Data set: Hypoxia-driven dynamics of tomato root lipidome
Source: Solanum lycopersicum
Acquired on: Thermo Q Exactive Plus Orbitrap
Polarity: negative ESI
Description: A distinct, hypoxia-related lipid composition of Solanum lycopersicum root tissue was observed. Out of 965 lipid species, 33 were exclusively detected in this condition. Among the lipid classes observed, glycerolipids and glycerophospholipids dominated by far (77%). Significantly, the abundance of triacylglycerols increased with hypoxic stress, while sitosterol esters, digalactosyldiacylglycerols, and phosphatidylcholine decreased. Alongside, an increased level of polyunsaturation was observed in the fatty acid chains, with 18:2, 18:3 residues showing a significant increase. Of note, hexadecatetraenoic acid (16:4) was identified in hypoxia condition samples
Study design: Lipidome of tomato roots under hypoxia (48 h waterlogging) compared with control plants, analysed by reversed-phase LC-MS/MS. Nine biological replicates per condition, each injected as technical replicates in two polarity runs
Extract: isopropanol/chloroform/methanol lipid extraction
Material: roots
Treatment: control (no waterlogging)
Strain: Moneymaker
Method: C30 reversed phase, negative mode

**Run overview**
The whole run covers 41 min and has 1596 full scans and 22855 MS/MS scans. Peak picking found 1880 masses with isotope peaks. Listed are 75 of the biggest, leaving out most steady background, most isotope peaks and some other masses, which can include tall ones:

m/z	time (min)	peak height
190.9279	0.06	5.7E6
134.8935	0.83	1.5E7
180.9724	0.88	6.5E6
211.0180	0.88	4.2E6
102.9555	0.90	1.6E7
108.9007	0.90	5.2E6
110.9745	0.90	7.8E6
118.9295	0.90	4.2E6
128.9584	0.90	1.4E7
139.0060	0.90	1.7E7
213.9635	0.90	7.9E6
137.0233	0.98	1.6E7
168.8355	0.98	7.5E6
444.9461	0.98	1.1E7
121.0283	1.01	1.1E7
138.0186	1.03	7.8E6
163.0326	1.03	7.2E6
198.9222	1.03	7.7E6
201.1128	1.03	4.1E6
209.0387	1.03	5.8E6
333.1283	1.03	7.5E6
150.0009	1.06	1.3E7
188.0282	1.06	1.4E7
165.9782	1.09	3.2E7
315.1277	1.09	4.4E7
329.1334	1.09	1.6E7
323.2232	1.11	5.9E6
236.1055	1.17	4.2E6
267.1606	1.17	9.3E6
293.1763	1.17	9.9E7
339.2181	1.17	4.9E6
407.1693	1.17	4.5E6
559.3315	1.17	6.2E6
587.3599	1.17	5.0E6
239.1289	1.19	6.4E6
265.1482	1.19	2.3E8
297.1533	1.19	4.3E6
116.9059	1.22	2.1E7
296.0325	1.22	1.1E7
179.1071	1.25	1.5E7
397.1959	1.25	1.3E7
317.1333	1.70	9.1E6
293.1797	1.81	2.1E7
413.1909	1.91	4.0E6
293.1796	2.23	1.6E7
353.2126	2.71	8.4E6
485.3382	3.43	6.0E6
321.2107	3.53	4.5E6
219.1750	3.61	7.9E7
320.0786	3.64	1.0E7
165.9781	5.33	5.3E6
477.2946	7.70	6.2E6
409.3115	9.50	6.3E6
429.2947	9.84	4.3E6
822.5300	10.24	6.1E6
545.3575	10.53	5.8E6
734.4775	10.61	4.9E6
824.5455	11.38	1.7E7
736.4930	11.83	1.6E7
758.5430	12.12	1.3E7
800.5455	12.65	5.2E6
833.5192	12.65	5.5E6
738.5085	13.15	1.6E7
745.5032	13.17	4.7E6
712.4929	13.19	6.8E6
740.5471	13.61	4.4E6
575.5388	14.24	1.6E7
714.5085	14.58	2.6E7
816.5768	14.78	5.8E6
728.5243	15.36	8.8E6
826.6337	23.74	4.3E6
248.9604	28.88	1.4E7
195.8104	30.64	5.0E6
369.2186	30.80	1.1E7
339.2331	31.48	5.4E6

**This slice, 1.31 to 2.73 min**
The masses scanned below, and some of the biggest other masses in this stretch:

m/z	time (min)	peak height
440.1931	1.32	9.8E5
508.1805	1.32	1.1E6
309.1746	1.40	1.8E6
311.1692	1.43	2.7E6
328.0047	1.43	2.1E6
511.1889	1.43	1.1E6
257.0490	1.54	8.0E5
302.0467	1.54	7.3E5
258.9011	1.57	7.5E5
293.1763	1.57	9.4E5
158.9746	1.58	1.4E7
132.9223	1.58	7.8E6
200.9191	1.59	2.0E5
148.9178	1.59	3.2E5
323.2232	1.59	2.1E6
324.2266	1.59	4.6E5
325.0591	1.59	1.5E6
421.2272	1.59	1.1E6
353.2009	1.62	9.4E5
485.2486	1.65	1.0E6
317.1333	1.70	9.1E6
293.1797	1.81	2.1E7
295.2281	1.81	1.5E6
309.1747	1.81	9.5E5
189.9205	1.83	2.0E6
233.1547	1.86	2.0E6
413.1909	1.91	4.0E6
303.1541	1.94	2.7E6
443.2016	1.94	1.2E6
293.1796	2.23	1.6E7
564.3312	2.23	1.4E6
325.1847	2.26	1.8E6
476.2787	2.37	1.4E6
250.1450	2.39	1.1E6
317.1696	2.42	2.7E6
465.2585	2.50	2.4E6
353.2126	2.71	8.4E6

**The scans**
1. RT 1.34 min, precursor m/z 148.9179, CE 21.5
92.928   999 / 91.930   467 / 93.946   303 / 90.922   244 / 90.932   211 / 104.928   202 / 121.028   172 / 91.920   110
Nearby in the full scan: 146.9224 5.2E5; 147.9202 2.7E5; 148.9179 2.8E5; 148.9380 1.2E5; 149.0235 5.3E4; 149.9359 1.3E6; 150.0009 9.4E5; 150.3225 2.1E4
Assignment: Reads as inorganic or metal-containing ion. Confidence 0.80.

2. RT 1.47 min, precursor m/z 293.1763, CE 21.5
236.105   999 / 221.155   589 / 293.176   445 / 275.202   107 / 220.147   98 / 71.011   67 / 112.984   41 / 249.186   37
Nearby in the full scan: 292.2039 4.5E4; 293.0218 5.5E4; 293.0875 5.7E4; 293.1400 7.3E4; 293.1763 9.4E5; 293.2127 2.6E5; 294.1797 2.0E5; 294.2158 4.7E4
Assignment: Ion formula C17H25O4-; adduct and structure open. Confidence 1.00.
Annotated peaks:
m/z 221.155 C14H21O2-
m/z 236.105 C13H16O4-•
m/z 293.176 precursor

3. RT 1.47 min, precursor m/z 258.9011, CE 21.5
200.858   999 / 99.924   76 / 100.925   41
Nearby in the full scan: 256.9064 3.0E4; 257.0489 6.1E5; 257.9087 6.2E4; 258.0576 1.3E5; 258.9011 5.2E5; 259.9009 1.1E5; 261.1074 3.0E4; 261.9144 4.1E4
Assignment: Reads as inorganic or metal-containing ion. This scan alone may not settle the call. Confidence 0.78.

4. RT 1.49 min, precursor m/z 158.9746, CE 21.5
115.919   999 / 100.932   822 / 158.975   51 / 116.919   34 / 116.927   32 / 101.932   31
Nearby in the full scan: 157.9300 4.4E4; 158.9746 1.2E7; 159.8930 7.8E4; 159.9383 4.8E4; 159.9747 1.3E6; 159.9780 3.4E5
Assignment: Reads as inorganic or metal-containing ion. Confidence 0.80.

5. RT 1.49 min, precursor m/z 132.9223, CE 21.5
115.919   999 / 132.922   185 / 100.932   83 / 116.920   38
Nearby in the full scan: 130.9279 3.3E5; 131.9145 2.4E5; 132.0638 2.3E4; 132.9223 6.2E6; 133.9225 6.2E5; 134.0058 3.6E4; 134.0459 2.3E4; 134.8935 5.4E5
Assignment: Reads as inorganic or metal-containing ion. This scan alone may not settle the call. Confidence 0.78.

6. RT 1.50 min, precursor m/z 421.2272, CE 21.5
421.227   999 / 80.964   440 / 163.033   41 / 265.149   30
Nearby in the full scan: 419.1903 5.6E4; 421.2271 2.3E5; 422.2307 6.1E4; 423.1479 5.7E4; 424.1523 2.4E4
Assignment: Ion formula C20H37O7S-; adduct and structure open. This scan alone may not settle the call.

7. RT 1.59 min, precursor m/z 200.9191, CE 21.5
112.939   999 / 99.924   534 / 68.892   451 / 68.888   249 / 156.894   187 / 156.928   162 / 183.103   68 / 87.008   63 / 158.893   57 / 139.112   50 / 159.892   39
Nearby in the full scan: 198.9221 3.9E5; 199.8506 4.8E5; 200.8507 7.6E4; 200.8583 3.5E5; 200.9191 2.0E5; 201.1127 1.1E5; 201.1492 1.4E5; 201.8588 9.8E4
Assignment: Reads as inorganic or metal-containing ion. Confidence 0.80. The spectrum may be mixed.

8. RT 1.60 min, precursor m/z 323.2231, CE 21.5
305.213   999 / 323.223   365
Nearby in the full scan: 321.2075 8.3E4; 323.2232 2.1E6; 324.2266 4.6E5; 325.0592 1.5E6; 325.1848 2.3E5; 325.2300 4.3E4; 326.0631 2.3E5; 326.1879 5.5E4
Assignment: Ion C19H31O4-, likely [M-H]- of C19H32O4; structure open. This scan alone may not settle the call. Confidence 0.79.
Possible structures for C19H32O4 [M-H]- (probability):
CC12CCC3C(CCC4CCCCC43C)C1C(O)(O)C(O)(O)C2 0.08
other 0.92
Annotated peaks:
m/z 305.213 C19H29O3-
m/z 323.223 precursor

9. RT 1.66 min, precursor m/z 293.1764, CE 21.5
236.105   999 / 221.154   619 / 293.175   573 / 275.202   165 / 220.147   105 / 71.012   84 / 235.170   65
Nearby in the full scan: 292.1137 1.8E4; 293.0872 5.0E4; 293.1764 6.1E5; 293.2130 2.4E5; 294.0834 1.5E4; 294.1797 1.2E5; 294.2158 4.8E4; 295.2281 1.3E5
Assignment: Ion C17H25O4-, likely [M-H]- of C17H26O4; structure open. Confidence 0.97.
Possible structures for C17H26O4 [M-H]- (probability):
CC(C)(C)C1=CC(O)(CCC(=O)O)C=C(C(C)(C)C)C1=O 0.36
CCOC(=O)C1=CC(O)(C(C)(C)C)C(=O)C(C(C)(C)C)=C1 0.04
(3,5-ditert-butyl-4-hydroxyphenyl) 3-hydroxypropanoate, CC(C)(C)c1cc(OC(=O)CCO)cc(C(C)(C)C)c1O 0.04
other 0.56
Annotated peaks:
m/z 220.147 C14H20O2-•
m/z 221.154 C14H21O2-
m/z 235.170 C15H23O2-
m/z 236.105 C13H16O4-•
m/z 293.175 precursor

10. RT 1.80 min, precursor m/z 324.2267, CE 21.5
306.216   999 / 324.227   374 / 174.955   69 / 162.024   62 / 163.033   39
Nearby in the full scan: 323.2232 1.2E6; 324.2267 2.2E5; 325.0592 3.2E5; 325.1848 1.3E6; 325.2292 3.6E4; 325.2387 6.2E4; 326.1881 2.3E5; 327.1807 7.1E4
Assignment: Ion formula C19H31O4-; adduct and structure open. The selected precursor is its M+1 isotope peak.

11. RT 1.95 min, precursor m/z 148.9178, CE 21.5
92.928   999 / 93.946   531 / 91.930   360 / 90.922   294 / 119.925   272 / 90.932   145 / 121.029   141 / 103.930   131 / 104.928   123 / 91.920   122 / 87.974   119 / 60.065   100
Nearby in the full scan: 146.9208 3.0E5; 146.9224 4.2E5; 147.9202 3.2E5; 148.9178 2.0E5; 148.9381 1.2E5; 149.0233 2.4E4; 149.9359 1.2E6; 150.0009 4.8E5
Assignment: Reads as inorganic or metal-containing ion. Confidence 0.80.

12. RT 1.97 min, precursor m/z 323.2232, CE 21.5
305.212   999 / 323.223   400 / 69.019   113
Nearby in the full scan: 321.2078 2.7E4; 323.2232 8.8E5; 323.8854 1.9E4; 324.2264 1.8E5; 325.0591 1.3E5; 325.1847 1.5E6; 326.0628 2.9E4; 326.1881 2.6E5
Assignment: Best ion formula, uncertain: C19H31O4-. Confidence 0.75.
Possible structures for C19H32O4 [M-H]- (probability):
CC12CCC3C(CCC4CCCCC43C)C1C(O)(O)C(O)(O)C2 0.07
other 0.93
Annotated peaks:
m/z 305.212 C19H29O3-
m/z 323.223 precursor

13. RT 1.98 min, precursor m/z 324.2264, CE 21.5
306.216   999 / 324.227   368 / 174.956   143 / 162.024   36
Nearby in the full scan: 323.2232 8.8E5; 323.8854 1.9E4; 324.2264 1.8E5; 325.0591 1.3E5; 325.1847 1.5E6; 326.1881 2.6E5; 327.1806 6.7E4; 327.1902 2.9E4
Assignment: Ion formula C19H31O4-; adduct and structure open. The selected precursor is its M+1 isotope peak.

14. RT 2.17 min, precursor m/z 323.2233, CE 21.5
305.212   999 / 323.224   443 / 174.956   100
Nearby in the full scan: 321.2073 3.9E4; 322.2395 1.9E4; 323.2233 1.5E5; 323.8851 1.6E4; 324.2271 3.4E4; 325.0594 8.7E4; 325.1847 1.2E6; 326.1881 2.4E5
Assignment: Ion formula C19H31O4-; adduct and structure open. Confidence 0.99.
Annotated peaks:
m/z 305.212 C19H29O3-
m/z 323.224 precursor

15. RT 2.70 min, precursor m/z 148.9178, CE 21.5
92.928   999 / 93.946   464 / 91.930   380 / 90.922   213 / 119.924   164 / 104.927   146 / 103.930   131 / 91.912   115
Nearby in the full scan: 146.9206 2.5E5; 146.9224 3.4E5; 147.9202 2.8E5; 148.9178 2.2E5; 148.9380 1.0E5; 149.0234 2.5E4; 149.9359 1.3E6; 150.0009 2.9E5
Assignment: Reads as inorganic or metal-containing ion. Confidence 0.80.

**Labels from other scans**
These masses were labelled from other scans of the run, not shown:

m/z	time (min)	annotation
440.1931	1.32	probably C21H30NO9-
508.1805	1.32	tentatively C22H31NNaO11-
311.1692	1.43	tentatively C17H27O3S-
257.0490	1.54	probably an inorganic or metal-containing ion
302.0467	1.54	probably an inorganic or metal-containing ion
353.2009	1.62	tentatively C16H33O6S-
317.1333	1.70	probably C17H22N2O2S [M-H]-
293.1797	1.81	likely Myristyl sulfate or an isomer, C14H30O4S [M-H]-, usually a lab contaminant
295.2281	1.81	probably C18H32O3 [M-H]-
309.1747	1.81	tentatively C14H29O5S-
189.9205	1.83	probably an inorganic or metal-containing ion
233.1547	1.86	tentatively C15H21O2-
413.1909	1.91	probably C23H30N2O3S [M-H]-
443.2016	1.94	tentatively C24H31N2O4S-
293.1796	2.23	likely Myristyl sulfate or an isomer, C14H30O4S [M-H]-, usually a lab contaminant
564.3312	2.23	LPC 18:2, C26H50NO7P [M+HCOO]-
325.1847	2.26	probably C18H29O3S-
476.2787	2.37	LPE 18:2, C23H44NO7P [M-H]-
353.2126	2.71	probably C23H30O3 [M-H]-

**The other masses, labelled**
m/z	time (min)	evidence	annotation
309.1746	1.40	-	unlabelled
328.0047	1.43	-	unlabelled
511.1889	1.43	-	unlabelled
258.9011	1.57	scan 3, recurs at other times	probably an inorganic or metal-containing ion (perhaps background, or a peak's tail)
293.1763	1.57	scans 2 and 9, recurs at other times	probably C17H26O4 [M-H]- (perhaps background, or a peak's tail)
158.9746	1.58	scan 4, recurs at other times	probably an inorganic or metal-containing ion (perhaps background, or a peak's tail)
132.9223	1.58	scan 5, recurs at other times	probably an inorganic or metal-containing ion (perhaps background, or a peak's tail)
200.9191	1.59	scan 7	probably an inorganic or metal-containing ion
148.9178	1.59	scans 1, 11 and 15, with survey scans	probably an isotope peak of 146.9224
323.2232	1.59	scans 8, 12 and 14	probably C19H32O4 [M-H]-
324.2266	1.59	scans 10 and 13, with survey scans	probably an isotope peak of 323.2232
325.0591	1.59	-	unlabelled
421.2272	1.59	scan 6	probably C20H37O7S-
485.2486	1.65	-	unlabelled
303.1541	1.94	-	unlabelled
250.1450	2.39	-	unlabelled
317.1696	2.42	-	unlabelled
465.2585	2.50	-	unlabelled